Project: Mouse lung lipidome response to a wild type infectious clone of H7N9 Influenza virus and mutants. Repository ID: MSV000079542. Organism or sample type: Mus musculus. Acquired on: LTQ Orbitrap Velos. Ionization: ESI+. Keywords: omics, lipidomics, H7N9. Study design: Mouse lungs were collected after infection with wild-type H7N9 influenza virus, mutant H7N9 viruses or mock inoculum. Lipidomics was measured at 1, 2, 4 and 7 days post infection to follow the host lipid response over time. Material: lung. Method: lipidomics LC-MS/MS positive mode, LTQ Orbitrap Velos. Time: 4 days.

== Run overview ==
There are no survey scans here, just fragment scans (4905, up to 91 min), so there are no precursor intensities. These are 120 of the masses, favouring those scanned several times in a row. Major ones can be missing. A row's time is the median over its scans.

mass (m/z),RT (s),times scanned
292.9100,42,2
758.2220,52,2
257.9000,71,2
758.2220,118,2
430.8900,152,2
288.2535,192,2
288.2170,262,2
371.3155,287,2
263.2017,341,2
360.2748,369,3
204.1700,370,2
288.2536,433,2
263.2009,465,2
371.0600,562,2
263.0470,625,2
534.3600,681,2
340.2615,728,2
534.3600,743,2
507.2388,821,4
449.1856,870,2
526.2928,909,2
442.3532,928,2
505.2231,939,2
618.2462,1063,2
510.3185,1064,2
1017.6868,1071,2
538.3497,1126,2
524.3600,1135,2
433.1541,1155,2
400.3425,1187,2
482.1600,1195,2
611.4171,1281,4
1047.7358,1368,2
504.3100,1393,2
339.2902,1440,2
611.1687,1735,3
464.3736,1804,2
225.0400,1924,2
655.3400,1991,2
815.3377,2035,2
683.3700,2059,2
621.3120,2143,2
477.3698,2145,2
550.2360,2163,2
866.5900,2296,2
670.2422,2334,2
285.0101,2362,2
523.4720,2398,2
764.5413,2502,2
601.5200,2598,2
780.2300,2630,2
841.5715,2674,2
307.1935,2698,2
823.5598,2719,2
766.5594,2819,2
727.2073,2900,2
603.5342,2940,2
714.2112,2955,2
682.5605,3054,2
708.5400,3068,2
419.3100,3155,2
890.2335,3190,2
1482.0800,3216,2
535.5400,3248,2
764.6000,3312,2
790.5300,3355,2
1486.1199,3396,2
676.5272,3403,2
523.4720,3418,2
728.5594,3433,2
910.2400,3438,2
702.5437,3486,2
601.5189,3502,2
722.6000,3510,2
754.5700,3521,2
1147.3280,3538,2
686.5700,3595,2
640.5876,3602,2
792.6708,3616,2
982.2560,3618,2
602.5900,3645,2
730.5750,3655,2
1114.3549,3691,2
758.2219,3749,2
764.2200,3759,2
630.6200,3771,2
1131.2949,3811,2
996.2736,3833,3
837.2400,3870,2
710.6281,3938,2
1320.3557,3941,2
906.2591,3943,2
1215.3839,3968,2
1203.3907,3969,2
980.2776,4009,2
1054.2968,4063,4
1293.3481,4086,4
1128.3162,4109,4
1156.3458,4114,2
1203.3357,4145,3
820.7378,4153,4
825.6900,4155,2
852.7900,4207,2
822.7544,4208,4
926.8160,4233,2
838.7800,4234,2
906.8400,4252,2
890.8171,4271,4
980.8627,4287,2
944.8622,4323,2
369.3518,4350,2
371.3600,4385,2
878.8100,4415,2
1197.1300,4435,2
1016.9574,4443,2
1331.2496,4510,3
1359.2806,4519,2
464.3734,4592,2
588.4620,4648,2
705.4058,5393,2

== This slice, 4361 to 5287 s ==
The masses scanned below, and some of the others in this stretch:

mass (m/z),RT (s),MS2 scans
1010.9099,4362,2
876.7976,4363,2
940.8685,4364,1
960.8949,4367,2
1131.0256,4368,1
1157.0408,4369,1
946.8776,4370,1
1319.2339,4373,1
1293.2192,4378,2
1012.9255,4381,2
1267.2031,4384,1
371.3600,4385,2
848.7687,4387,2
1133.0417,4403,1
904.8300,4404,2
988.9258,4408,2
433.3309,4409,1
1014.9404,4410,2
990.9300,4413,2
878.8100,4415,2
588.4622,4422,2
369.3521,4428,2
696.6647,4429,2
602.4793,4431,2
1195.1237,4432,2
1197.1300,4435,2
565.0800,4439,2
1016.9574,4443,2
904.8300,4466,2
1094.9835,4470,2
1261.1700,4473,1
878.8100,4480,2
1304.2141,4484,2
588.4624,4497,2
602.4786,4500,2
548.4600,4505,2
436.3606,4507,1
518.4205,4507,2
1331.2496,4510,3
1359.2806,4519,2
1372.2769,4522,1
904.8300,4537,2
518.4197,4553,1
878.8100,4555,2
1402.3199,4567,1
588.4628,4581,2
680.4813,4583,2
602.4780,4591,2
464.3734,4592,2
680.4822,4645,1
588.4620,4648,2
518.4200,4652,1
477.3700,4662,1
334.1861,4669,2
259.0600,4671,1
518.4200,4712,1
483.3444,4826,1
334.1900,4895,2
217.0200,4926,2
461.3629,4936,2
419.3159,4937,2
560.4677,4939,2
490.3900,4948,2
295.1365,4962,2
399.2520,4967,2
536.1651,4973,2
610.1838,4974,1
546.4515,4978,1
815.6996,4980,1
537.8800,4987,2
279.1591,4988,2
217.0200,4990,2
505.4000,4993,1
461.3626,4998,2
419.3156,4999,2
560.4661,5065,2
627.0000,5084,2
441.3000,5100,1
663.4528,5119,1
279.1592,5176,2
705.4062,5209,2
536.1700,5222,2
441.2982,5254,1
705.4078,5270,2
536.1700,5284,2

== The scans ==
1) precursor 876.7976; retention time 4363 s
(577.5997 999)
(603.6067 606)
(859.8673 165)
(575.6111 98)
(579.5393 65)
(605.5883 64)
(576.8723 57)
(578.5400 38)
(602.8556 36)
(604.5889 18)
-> Composition C55H106NO6+; not identified further. This scan alone may not settle the call.

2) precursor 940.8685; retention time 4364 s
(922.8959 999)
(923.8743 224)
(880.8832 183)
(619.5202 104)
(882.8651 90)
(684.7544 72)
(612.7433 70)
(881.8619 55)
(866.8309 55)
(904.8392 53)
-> Best ion formula, uncertain: C61H114NO5+.

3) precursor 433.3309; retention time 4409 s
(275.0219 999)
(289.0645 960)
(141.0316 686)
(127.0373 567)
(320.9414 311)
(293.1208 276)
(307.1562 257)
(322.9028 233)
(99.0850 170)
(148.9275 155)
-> Best ion formula, uncertain: C27H45O4+. Much of the strong signal is not assigned to this ion.

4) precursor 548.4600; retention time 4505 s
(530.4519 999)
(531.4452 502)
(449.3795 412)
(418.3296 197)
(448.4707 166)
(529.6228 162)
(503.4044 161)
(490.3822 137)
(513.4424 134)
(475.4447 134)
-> Neutral losses: H2O to 530.4519, C2H7N to 503.4044. No formula scored well. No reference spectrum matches.

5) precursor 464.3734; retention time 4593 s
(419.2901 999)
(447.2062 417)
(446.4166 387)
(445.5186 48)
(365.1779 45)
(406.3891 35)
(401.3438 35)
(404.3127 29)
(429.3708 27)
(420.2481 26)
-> Best ion formula, uncertain: C28H50NO4+. Much of the strong signal is not assigned to this ion.

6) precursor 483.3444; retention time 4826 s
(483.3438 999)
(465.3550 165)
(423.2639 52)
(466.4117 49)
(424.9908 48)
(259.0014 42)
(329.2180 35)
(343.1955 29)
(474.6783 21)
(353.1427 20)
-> Composition C29H48NaO4+; not identified further. Another ion of the same compound would help confirm this.

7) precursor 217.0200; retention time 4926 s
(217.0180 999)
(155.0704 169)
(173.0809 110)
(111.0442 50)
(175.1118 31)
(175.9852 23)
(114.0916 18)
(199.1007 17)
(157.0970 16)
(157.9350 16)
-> No formula scored well. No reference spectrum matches.

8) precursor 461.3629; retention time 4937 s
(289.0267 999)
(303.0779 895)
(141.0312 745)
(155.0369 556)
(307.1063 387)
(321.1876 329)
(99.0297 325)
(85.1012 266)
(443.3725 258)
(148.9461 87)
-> Composition C29H49O4+; not identified further. This scan alone may not settle the call. Much of the strong signal is not assigned to this ion.

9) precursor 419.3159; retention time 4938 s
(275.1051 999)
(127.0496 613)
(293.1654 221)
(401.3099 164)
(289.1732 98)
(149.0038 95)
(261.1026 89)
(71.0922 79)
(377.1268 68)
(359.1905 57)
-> Composition C26H43O4+; not identified further. This scan alone may not settle the call. Much of the strong signal is not assigned to this ion.

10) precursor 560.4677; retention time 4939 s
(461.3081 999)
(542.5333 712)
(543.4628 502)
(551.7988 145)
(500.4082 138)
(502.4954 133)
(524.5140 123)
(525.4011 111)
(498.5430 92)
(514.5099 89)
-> Best ion formula, uncertain: C35H62NO4+. This scan alone may not settle the call.

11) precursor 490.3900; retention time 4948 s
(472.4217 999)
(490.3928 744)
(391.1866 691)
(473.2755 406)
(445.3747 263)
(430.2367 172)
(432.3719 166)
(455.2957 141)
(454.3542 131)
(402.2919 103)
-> Best ion formula, uncertain: C30H52NO4+. This scan alone may not settle the call. Much of the strong signal is not assigned to this ion.

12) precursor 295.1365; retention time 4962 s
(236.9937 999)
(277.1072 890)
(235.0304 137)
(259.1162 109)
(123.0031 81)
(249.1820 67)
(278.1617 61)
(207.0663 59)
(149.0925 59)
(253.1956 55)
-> Neutral losses: 2 H2O to 259.1162. Fragments with one fitting formula: 149.0925 C5H13N2O3+. No formula scored well. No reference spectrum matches.

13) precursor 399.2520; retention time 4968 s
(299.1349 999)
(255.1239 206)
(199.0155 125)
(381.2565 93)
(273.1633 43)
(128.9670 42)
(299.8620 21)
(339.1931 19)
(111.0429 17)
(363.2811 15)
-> Composition C18H40O7P+; not identified further. This scan alone may not settle the call. Much of the strong signal is not assigned to this ion.

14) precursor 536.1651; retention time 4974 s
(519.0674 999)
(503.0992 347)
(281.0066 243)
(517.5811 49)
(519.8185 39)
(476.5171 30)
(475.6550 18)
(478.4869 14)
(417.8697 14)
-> Likely siloxane background ion. This scan alone may not settle the call.

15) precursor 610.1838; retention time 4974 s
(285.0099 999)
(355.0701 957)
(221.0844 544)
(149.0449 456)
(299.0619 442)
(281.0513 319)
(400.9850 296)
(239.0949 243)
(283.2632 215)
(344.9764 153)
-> Fragments with one fitting formula: 149.0449 C5H9O5+. No formula scored well. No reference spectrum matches.

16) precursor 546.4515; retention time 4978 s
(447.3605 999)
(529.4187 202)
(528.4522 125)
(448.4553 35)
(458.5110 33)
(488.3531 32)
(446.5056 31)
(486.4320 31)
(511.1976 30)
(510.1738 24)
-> Best ion formula, uncertain: C34H60NO4+. This scan alone may not settle the call.

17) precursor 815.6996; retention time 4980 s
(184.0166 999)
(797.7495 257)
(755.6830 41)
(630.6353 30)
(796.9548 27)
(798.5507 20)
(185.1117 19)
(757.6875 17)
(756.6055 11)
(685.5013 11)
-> Likely the lipid SM 42:1;O2 (C47H96N2O6P, [M]+).
Fragment ions: 184.0166 C7H7NO3P+; 755.6830 C45H92N2O4P+ (C2H4O2 lost)

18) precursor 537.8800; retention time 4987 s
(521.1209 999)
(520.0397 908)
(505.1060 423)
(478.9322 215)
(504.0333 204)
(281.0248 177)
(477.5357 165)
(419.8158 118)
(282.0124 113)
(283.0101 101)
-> Likely inorganic or metal-containing ion. This scan alone may not settle the call.

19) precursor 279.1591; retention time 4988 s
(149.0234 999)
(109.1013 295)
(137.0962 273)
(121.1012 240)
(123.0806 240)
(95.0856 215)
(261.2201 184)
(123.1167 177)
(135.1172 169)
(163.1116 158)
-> C16H23O4+; most likely C16H22O4 as [M+H]+. No structure assigned.
Fragment ions: 95.0856 C7H11+ (C9H12O4 lost); 109.1013 C8H13+ (C8H10O4 lost); 121.1012 C9H13+ (C7H10O4 lost); 123.0806 C8H11O+ (C8H12O3 lost); 123.1167 C9H15+ (C7H8O4 lost); 135.1172 C10H15+ (C6H8O4 lost); 137.0962 C9H13O+ (C7H10O3 lost); 149.0234 C8H5O3+ (C8H18O lost); 163.1116 C11H15O+ (C5H8O3 lost)
Chance of each structure for C16H22O4 [M+H]+: Dibutyl phthalate, CCCCOC(=O)c1ccccc1C(=O)OCCCC (0.12); something else (0.88)

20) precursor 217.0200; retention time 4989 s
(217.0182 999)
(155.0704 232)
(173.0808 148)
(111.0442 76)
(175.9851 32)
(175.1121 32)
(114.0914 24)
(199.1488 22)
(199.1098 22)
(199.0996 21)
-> No formula scored well. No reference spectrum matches.

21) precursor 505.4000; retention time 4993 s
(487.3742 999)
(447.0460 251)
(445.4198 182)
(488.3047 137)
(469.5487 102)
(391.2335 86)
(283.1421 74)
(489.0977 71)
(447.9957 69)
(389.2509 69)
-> Best ion formula, uncertain: C30H53N2O4+. This scan alone may not settle the call. Much of the strong signal is not assigned to this ion.

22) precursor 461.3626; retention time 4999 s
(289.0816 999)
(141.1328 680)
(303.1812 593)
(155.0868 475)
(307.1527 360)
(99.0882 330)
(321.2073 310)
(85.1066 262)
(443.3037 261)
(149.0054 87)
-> Composition C29H49O4+; not identified further. This scan alone may not settle the call. Much of the strong signal is not assigned to this ion.

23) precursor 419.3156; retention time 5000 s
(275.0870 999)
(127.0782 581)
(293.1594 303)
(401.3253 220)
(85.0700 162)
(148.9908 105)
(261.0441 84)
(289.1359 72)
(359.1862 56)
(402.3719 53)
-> Composition C26H43O4+; not identified further. This scan alone may not settle the call. Much of the strong signal is not assigned to this ion.

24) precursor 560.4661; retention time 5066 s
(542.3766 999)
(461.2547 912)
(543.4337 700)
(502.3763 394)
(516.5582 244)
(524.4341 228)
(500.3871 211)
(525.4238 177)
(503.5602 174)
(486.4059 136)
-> Best ion formula, uncertain: C35H62NO4+. This scan alone may not settle the call.

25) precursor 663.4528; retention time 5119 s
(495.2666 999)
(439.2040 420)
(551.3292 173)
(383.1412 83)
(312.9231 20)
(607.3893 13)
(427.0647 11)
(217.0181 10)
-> C42H63O4P, seen as [M+H]+. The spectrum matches Tris(2,4-di-tert-butylphenyl)phosphate, CC(C)(C)c1ccc(OP(=O)(Oc2ccc(C(C)(C)C)cc2C(C)(C)C)Oc2ccc(C(C)(C)C)cc2C(C)(C)C)c(C(C)(C)C)c1 (MSI level 2).
Fragment ions: 383.1412 C22H24O4P+; 439.2040 C26H32O4P+; 495.2666 C30H40O4P+ (C12H24 lost); 551.3292 C34H48O4P+ (C8H16 lost); 607.3893 C38H56O4P+ (C4H8 lost)

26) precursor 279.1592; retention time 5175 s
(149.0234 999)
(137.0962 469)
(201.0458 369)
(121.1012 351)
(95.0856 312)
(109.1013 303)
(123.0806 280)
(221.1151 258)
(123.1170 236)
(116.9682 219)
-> Composition C16H23O4+; not identified further.
Fragment ions: 95.0856 C7H11+ (C9H12O4 lost); 109.1013 C8H13+ (C8H10O4 lost); 121.1012 C9H13+ (C7H10O4 lost); 123.0806 C8H11O+ (C8H12O3 lost); 123.1170 C9H15+ (C7H8O4 lost); 137.0962 C9H13O+ (C7H10O3 lost); 149.0234 C8H5O3+ (C8H18O lost)

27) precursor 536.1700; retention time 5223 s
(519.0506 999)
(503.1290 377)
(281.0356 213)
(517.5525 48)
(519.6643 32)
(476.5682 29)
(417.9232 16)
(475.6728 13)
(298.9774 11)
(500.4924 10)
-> Likely siloxane background ion. This scan alone may not settle the call.

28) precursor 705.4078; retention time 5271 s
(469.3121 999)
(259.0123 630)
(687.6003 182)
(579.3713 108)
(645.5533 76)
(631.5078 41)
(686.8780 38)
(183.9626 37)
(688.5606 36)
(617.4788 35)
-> Tentative formulas, best first: C39H58N2NaO8+, score 0.09. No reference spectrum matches.

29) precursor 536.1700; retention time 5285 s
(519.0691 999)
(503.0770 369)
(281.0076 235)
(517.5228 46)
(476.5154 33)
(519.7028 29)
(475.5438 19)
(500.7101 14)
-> Likely siloxane background ion. This scan alone may not settle the call.

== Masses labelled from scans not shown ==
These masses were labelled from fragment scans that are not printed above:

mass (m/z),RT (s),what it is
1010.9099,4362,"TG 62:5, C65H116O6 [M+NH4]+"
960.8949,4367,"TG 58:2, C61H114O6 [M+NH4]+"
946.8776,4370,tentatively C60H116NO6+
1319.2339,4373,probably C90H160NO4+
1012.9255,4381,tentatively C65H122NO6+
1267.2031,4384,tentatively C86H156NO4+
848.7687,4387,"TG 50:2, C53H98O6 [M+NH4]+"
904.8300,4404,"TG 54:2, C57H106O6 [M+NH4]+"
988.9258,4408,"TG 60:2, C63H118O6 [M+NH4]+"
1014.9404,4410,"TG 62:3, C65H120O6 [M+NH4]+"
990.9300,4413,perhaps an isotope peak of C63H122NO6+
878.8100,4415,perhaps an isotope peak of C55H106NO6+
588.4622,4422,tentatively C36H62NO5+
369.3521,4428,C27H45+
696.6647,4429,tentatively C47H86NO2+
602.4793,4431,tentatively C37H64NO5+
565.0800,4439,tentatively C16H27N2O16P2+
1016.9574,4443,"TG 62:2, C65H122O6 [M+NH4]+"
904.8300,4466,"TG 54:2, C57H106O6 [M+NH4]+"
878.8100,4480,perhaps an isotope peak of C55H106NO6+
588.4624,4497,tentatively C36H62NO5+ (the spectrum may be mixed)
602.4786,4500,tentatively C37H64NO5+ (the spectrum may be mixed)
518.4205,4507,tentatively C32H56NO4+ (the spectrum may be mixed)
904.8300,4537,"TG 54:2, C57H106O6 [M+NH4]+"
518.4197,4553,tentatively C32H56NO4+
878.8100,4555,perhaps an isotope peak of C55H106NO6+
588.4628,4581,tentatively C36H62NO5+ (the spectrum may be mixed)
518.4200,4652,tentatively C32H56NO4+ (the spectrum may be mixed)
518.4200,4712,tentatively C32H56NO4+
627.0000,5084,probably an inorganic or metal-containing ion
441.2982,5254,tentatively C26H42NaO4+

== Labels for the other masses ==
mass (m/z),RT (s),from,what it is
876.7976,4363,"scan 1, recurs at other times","probably C55H106NO6+ (perhaps background, or a peak's tail)"
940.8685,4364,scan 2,tentatively C61H114NO5+
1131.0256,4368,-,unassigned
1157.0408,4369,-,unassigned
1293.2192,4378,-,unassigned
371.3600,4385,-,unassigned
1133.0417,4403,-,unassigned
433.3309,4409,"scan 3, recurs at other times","tentatively C27H45O4+ (the spectrum may be mixed) (perhaps background, or a peak's tail)"
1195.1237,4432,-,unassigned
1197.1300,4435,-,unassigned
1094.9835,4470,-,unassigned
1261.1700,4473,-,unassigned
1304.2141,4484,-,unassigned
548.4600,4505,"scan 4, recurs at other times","unassigned (perhaps background, or a peak's tail)"
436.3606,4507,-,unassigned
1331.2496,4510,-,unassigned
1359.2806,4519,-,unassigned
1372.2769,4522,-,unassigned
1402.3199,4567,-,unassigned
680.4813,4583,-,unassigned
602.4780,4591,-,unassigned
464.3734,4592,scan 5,tentatively C28H50NO4+ (the spectrum may be mixed)
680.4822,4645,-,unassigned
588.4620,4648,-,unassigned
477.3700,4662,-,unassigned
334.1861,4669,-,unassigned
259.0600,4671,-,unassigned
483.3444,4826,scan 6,probably C29H48NaO4+
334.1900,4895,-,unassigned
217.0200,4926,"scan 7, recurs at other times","unassigned (perhaps background, or a peak's tail)"
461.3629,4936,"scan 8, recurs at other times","probably C29H49O4+ (the spectrum may be mixed) (perhaps background, or a peak's tail)"
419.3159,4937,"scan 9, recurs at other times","probably C26H43O4+ (the spectrum may be mixed) (perhaps background, or a peak's tail)"
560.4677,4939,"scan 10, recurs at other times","tentatively C35H62NO4+ (perhaps background, or a peak's tail)"
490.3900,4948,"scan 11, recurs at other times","tentatively C30H52NO4+ (the spectrum may be mixed) (perhaps background, or a peak's tail)"
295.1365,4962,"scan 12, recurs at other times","unassigned (perhaps background, or a peak's tail)"
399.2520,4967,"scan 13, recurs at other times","probably C18H40O7P+ (the spectrum may be mixed) (perhaps background, or a peak's tail)"
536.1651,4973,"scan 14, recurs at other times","probably a siloxane background ion (perhaps background, or a peak's tail)"
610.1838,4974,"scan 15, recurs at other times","unassigned (perhaps background, or a peak's tail)"
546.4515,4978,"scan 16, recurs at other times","tentatively C34H60NO4+ (perhaps background, or a peak's tail)"
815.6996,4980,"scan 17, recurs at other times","likely SM 42:1;O2, C47H96N2O6P [M]+ (perhaps background, or a peak's tail)"
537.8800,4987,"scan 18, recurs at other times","probably an inorganic or metal-containing ion (perhaps background, or a peak's tail)"
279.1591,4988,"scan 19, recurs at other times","probably C16H22O4 [M+H]+ (perhaps background, or a peak's tail)"
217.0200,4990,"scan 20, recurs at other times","unassigned (perhaps background, or a peak's tail)"
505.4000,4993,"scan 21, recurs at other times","tentatively C30H53N2O4+ (the spectrum may be mixed) (perhaps background, or a peak's tail)"
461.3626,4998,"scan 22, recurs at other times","probably C29H49O4+ (the spectrum may be mixed) (perhaps background, or a peak's tail)"
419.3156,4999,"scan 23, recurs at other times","probably C26H43O4+ (the spectrum may be mixed) (perhaps background, or a peak's tail)"
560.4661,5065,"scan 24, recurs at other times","tentatively C35H62NO4+ (perhaps background, or a peak's tail)"
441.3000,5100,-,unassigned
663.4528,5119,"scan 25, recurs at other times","putatively Tris(2,4-di-tert-butylphenyl)phosphate, C42H63O4P [M+H]+, usually a lab contaminant (perhaps background, or a peak's tail)"
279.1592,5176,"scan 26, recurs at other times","C16H23O4+ (perhaps background, or a peak's tail)"
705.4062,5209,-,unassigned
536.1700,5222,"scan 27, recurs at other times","probably a siloxane background ion (perhaps background, or a peak's tail)"
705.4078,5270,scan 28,unassigned
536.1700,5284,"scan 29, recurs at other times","probably a siloxane background ion (perhaps background, or a peak's tail)"